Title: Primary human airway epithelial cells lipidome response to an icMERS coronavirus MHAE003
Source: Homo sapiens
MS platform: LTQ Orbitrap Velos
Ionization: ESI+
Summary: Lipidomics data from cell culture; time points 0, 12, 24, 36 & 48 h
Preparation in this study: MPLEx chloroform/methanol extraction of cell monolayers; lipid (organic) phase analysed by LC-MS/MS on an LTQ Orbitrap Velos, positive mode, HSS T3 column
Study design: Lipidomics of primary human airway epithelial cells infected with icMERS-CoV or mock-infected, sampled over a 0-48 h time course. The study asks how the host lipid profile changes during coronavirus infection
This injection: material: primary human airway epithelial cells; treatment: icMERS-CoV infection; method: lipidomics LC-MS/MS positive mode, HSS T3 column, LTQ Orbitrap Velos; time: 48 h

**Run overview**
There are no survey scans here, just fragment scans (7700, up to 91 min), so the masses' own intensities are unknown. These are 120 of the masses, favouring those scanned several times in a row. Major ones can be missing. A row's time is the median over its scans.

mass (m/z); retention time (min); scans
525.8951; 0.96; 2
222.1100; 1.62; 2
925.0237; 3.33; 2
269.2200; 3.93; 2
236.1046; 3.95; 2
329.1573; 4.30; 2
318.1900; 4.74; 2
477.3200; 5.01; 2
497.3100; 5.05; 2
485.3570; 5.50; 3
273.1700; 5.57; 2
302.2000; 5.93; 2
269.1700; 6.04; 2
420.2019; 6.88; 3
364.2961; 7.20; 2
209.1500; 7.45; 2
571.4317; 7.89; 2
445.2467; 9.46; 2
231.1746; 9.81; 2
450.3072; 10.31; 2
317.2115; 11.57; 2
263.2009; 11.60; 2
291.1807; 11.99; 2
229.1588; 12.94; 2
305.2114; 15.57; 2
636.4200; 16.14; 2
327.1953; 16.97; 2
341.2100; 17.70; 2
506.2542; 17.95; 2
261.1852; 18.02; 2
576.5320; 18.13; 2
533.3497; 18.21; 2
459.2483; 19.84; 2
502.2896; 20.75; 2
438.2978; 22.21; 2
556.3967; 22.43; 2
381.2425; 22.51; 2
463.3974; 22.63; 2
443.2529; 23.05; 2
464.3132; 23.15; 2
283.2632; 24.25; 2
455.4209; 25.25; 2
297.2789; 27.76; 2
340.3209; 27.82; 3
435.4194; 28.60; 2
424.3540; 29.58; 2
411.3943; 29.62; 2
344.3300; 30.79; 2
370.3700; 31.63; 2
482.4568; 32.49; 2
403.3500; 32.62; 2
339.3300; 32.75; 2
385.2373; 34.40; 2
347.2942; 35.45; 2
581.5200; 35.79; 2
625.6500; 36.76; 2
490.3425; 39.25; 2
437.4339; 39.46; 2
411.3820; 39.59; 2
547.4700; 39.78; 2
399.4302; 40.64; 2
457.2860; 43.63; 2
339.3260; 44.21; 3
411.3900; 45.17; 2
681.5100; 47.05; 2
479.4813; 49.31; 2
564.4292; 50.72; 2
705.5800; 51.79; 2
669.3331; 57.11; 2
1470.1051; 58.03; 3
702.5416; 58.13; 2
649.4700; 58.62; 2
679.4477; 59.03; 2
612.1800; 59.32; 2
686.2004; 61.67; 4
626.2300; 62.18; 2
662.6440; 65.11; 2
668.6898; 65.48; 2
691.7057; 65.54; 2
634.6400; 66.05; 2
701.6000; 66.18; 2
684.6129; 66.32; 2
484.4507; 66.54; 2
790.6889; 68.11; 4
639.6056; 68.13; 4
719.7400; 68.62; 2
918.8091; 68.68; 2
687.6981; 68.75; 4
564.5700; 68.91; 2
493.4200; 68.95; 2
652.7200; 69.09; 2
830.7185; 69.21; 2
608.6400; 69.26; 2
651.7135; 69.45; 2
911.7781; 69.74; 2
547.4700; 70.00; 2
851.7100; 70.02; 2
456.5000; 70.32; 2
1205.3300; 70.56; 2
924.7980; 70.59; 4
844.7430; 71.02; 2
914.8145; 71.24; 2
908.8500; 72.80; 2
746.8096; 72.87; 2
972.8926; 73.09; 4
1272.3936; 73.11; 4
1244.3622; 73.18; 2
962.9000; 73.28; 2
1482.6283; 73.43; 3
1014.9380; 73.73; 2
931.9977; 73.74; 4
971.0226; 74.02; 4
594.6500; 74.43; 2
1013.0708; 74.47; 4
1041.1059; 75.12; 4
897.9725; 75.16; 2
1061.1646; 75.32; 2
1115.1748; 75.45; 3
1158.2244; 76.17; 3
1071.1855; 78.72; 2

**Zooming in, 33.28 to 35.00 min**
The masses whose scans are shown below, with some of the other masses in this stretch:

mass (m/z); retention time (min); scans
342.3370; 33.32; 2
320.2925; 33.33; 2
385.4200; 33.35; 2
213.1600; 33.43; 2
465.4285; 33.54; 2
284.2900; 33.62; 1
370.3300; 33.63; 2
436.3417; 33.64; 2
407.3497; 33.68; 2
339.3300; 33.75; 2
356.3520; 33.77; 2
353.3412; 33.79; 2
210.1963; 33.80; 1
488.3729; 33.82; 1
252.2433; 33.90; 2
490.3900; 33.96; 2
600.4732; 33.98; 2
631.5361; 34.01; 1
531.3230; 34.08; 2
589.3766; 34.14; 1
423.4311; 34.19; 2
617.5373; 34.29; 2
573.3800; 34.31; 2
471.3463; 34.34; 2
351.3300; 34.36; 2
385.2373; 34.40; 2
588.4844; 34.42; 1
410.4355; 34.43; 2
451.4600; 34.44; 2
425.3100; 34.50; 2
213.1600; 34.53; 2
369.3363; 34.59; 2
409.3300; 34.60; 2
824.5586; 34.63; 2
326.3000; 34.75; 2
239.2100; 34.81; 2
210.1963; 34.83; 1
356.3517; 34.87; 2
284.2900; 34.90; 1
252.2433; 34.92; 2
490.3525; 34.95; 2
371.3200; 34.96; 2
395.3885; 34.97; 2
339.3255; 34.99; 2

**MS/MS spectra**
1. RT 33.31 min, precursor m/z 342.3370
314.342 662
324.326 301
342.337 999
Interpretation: Likely formula C21H43NO2 ([M+H]+, ion C21H44NO2+). (p = 0.89).
Peaks:
314.342 = C20H44NO+ (loss of CO)
324.326 = C21H42NO+ (loss of H2O)
342.337 = C21H44NO2+ precursor

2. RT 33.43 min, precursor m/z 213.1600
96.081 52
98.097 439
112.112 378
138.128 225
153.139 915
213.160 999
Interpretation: Likely formula C11H20N2O2 ([M+H]+, ion C11H21N2O2+). (p = 0.90).
Peaks:
96.081 = C6H10N+
98.097 = C6H12N+
112.112 = C7H14N+
138.128 = C9H16N+ (loss of C2H5NO2)
153.139 = C9H17N2+ (loss of C2H4O2)
213.160 = C11H21N2O2+ precursor

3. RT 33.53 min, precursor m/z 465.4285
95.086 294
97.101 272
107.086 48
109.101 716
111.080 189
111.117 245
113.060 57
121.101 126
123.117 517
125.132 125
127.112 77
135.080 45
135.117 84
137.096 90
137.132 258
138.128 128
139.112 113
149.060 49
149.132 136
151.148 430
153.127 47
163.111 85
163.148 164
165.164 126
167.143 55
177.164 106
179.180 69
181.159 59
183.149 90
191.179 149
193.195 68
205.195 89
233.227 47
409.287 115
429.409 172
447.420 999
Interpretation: Composition C30H57O3+; not identified further. (p = 0.97).
Peaks:
95.086 = C7H11+
97.101 = C7H13+
107.086 = C8H11+
109.101 = C8H13+
111.080 = C7H11O+
111.117 = C8H15+
113.060 = C6H9O2+
121.101 = C9H13+
123.117 = C9H15+
125.132 = C9H17+
127.112 = C8H15O+
135.080 = C9H11O+
135.117 = C10H15+
137.096 = C9H13O+
137.132 = C10H17+
139.112 = C9H15O+
149.132 = C11H17+
151.148 = C11H19+
153.127 = C10H17O+
163.111 = C11H15O+
163.148 = C12H19+
165.164 = C12H21+
167.143 = C11H19O+
177.164 = C13H21+
179.180 = C13H23+
181.159 = C12H21O+
191.179 = C14H23+
193.195 = C14H25+
205.195 = C15H25+
233.227 = C17H29+
429.409 = C30H53O+ (loss of 2 H2O)
447.420 = C30H55O2+ (loss of H2O)

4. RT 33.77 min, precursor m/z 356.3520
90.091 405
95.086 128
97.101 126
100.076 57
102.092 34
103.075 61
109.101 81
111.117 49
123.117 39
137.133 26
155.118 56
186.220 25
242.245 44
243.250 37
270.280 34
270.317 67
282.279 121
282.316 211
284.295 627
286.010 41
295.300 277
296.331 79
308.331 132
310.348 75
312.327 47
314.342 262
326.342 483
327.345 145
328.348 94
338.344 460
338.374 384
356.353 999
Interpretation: Ion formula probably C22H46NO2+. (p = 0.76).
Peaks:
90.091 = C4H12NO+
95.086 = C7H11+
97.101 = C7H13+
100.076 = C5H10NO+
102.092 = C5H12NO+
103.075 = C5H11O2+
109.101 = C8H13+
111.117 = C8H15+
123.117 = C9H15+
137.133 = C10H17+
270.280 = C17H36NO+ (loss of C5H10O)
270.317 = C18H40N+ (loss of C4H6O2)
282.279 = C18H36NO+ (loss of C4H10O)
282.316 = C19H40N+ (loss of C3H6O2)
284.295 = C18H38NO+ (loss of C4H8O)
295.300 = C20H39O+ (loss of C2H7NO)
296.331 = C20H42N+ (loss of C2H4O2)
308.331 = C21H42N+ (loss of CH4O2)
310.348 = C21H44N+ (loss of CH2O2)
312.327 = C20H42NO+ (loss of C2H4O)
314.342 = C20H44NO+ (loss of C2H2O)
326.342 = C21H44NO+ (loss of CH2O)
338.344 = C22H44NO+ (loss of H2O)
356.353 = C22H46NO2+ precursor

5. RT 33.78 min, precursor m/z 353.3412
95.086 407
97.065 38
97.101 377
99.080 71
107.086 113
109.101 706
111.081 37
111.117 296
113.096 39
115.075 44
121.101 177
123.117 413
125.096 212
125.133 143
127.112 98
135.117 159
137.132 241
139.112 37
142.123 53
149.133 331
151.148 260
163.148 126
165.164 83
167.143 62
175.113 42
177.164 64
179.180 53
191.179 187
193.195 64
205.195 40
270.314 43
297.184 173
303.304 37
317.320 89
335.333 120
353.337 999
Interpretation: Likely formula C23H44O2 ([M+H]+, ion C23H45O2+). (p = 0.91).
Peaks:
95.086 = C7H11+
97.065 = C6H9O+
97.101 = C7H13+
99.080 = C6H11O+
107.086 = C8H11+
109.101 = C8H13+
111.081 = C7H11O+
111.117 = C8H15+
113.096 = C7H13O+
115.075 = C6H11O2+
121.101 = C9H13+
123.117 = C9H15+
125.096 = C8H13O+
125.133 = C9H17+
127.112 = C8H15O+
135.117 = C10H15+
137.132 = C10H17+
139.112 = C9H15O+
149.133 = C11H17+
151.148 = C11H19+
163.148 = C12H19+
165.164 = C12H21+
167.143 = C11H19O+
177.164 = C13H21+
179.180 = C13H23+
191.179 = C14H23+
193.195 = C14H25+
303.304 = C22H39+
317.320 = C23H41+ (loss of 2 H2O)
335.333 = C23H43O+ (loss of H2O)

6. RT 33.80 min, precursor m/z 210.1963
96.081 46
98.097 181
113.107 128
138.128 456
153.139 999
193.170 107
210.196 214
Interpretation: Likely formula C12H23N3 ([M+H]+, ion C12H24N3+). (p = 0.85).
Peaks:
96.081 = C6H10N+
98.097 = C6H12N+
113.107 = C6H13N2+ (loss of C6H11N)
138.128 = C9H16N+ (loss of C3H8N2)
153.139 = C9H17N2+ (loss of C3H7N)
193.170 = C12H21N2+ (loss of NH3)
210.196 = C12H24N3+ precursor

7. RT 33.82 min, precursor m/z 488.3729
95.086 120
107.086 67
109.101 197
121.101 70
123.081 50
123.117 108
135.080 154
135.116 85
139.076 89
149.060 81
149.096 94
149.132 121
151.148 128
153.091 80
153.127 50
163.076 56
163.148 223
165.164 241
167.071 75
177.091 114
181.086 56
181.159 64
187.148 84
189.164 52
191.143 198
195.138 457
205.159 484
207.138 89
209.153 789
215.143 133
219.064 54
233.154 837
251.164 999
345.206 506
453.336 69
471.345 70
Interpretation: Composition C30H50NO4+; not identified further. (p = 0.99).
Peaks:
95.086 = C7H11+
107.086 = C8H11+
109.101 = C8H13+
121.101 = C9H13+
123.081 = C8H11O+
123.117 = C9H15+
135.080 = C9H11O+
135.116 = C10H15+
139.076 = C8H11O2+
149.060 = C9H9O2+
149.096 = C10H13O+
149.132 = C11H17+
151.148 = C11H19+
153.091 = C9H13O2+
153.127 = C10H17O+
163.076 = C10H11O2+
163.148 = C12H19+
165.164 = C12H21+
167.071 = C9H11O3+
177.091 = C11H13O2+
181.086 = C10H13O3+
181.159 = C12H21O+
187.148 = C14H19+
189.164 = C14H21+
191.143 = C13H19O+
195.138 = C12H19O2+
205.159 = C14H21O+
207.138 = C13H19O2+
209.153 = C13H21O2+
215.143 = C15H19O+
219.064 = C12H11O4+
233.154 = C15H21O2+
251.164 = C15H23O3+
345.206 = C21H29O4+
453.336 = C30H45O3+ (loss of H2O + NH3)
471.345 = C30H47O4+ (loss of NH3)

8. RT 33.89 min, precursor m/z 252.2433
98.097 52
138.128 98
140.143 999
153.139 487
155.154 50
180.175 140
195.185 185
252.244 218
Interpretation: Likely formula C15H29N3 ([M+H]+, ion C15H30N3+). (p = 0.98).
Peaks:
98.097 = C6H12N+
138.128 = C9H16N+
140.143 = C9H18N+
153.139 = C9H17N2+ (loss of C6H13N)
155.154 = C9H19N2+ (loss of C6H11N)
180.175 = C12H22N+ (loss of C3H8N2)
195.185 = C12H23N2+ (loss of C3H7N)
252.244 = C15H30N3+ precursor

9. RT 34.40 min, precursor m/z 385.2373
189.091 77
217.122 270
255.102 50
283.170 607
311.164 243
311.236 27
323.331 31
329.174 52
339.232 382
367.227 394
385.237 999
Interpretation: Composition C24H33O4+; not identified further. (p = 1.00).
Peaks:
189.091 = C12H13O2+
217.122 = C14H17O2+
255.102 = C16H15O3+
283.170 = C19H23O2+
311.164 = C20H23O3+ (loss of C4H10O)
311.236 = C22H31O+ (loss of C2H2O3)
329.174 = C20H25O4+ (loss of C4H8)
339.232 = C23H31O2+ (loss of CH2O2)
367.227 = C24H31O3+ (loss of H2O)
385.237 = C24H33O4+ precursor

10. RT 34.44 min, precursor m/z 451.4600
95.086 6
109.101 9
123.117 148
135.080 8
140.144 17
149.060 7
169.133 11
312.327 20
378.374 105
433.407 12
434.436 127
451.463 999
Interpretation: Likely formula C29H58N2O ([M+H]+, ion C29H59N2O+). (p = 0.89).
Peaks:
95.086 = C7H11+
109.101 = C8H13+
123.117 = C9H15+
135.080 = C9H11O+
140.144 = C9H18N+
169.133 = C9H17N2O+
312.327 = C20H42NO+
378.374 = C25H48NO+ (loss of C4H11N)
434.436 = C29H56NO+ (loss of NH3)
451.463 = C29H59N2O+ precursor
Possible structures for C29H58N2O [M+H]+ (probability):
CCCCCCCCCCCCCCCCCCCC(=O)NC1CC(C)(C)NC(C)(C)C1 (in silico), p=19%
none of these, p=81%

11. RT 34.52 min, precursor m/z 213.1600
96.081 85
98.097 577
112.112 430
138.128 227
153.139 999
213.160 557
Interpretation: Likely formula C11H20N2O2 ([M+H]+, ion C11H21N2O2+). (p = 0.90).
Peaks:
96.081 = C6H10N+
98.097 = C6H12N+
112.112 = C7H14N+
138.128 = C9H16N+ (loss of C2H5NO2)
153.139 = C9H17N2+ (loss of C2H4O2)
213.160 = C11H21N2O2+ precursor

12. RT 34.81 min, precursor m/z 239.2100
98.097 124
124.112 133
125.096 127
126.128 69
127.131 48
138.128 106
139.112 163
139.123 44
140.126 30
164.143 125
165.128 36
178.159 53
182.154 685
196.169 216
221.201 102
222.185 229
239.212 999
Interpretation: Composition C14H27N2O+; not identified further. (p = 0.95).
Peaks:
98.097 = C6H12N+
124.112 = C8H14N+
125.096 = C8H13O+
126.128 = C8H16N+
138.128 = C9H16N+
139.112 = C9H15O+
139.123 = C8H15N2+
164.143 = C11H18N+ (loss of C3H9NO)
165.128 = C11H17O+ (loss of C3H10N2)
178.159 = C12H20N+ (loss of C2H7NO)
182.154 = C11H20NO+ (loss of C3H7N)
196.169 = C12H22NO+ (loss of C2H5N)
221.201 = C14H25N2+ (loss of H2O)
222.185 = C14H24NO+ (loss of NH3)
239.212 = C14H27N2O+ precursor

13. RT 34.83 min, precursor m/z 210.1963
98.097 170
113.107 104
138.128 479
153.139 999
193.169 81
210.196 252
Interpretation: Likely formula C12H23N3 ([M+H]+, ion C12H24N3+). (p = 0.85).
Peaks:
98.097 = C6H12N+
113.107 = C6H13N2+ (loss of C6H11N)
138.128 = C9H16N+ (loss of C3H8N2)
153.139 = C9H17N2+ (loss of C3H7N)
193.169 = C12H21N2+ (loss of NH3)
210.196 = C12H24N3+ precursor

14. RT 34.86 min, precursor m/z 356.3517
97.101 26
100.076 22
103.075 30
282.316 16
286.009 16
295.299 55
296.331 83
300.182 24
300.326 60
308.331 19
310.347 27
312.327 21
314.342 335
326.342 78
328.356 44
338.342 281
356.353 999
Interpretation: Likely formula C22H45NO2 ([M+H]+, ion C22H46NO2+). (p = 0.97).
Peaks:
97.101 = C7H13+
100.076 = C5H10NO+
103.075 = C5H11O2+
282.316 = C19H40N+ (loss of C3H6O2)
295.299 = C20H39O+ (loss of C2H7NO)
296.331 = C20H42N+ (loss of C2H4O2)
300.326 = C19H42NO+ (loss of C3H4O)
308.331 = C21H42N+ (loss of CH4O2)
310.347 = C21H44N+ (loss of CH2O2)
312.327 = C20H42NO+ (loss of C2H4O)
314.342 = C20H44NO+ (loss of C2H2O)
326.342 = C21H44NO+ (loss of CH2O)
328.356 = C21H46NO+ (loss of CO)
338.342 = C22H44NO+ (loss of H2O)
356.353 = C22H46NO2+ precursor

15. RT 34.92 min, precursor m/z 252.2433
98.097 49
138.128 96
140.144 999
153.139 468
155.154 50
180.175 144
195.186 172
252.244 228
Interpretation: Likely formula C15H29N3 ([M+H]+, ion C15H30N3+). (p = 0.98).
Peaks:
98.097 = C6H12N+
138.128 = C9H16N+
140.144 = C9H18N+
153.139 = C9H17N2+ (loss of C6H13N)
155.154 = C9H19N2+ (loss of C6H11N)
180.175 = C12H22N+ (loss of C3H8N2)
195.186 = C12H23N2+ (loss of C3H7N)
252.244 = C15H30N3+ precursor

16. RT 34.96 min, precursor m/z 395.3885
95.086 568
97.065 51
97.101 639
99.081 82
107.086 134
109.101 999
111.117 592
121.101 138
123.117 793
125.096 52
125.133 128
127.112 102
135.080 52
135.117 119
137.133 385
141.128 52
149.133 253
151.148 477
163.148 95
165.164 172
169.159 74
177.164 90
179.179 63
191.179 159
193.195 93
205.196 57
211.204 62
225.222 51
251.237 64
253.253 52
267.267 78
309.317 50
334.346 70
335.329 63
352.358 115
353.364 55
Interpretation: Likely formula C26H50O2 ([M+H]+, ion C26H51O2+). (p = 0.81).
Peaks:
95.086 = C7H11+
97.065 = C6H9O+
97.101 = C7H13+
99.081 = C6H11O+
107.086 = C8H11+
109.101 = C8H13+
111.117 = C8H15+
121.101 = C9H13+
123.117 = C9H15+
125.096 = C8H13O+
125.133 = C9H17+
127.112 = C8H15O+
135.117 = C10H15+
137.133 = C10H17+
141.128 = C9H17O+
149.133 = C11H17+
151.148 = C11H19+
163.148 = C12H19+
165.164 = C12H21+
169.159 = C11H21O+
177.164 = C13H21+
179.179 = C13H23+
191.179 = C14H23+
193.195 = C14H25+
205.196 = C15H25+
211.204 = C14H27O+
225.222 = C15H29O+
251.237 = C17H31O+
253.253 = C17H33O+
267.267 = C18H35O+
309.317 = C21H41O+ (loss of C5H10O)
335.329 = C23H43O+ (loss of C3H8O)

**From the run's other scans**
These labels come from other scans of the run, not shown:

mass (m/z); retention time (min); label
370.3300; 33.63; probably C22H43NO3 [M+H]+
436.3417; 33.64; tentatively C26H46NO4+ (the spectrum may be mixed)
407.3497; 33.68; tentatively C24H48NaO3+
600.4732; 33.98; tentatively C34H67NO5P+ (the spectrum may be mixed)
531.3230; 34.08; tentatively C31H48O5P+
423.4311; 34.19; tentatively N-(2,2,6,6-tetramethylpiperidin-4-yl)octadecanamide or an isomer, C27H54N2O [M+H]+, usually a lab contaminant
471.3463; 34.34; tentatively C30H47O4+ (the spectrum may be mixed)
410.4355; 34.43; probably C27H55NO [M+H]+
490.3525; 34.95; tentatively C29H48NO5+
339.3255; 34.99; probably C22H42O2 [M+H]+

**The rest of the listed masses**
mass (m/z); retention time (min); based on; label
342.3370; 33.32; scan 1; probably C21H43NO2 [M+H]+
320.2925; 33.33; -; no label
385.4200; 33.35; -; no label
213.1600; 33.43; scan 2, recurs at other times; probably C11H20N2O2 [M+H]+ (perhaps background, or a peak's tail)
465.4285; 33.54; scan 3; C30H57O3+
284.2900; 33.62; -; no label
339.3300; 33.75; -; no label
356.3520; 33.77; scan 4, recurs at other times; tentatively C22H46NO2+ (perhaps background, or a peak's tail)
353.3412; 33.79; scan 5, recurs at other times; probably C23H44O2 [M+H]+ (perhaps background, or a peak's tail)
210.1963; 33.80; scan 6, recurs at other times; probably C12H23N3 [M+H]+ (perhaps background, or a peak's tail)
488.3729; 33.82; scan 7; C30H50NO4+
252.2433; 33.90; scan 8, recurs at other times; probably C15H29N3 [M+H]+ (perhaps background, or a peak's tail)
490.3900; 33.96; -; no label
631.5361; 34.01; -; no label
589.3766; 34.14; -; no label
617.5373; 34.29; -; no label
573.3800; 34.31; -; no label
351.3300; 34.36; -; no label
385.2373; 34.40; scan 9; C24H33O4+
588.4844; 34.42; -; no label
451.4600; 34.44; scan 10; probably C29H58N2O [M+H]+
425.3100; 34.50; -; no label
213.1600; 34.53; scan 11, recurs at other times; probably C11H20N2O2 [M+H]+ (perhaps background, or a peak's tail)
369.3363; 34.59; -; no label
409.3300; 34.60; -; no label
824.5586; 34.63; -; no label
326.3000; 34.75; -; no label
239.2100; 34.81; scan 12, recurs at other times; C14H27N2O+ (perhaps background, or a peak's tail)
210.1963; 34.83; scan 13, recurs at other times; probably C12H23N3 [M+H]+ (perhaps background, or a peak's tail)
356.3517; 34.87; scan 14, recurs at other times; probably C22H45NO2 [M+H]+ (perhaps background, or a peak's tail)
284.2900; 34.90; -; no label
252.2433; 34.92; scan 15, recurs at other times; probably C15H29N3 [M+H]+ (perhaps background, or a peak's tail)
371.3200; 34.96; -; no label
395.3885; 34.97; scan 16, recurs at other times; probably C26H50O2 [M+H]+ (perhaps background, or a peak's tail)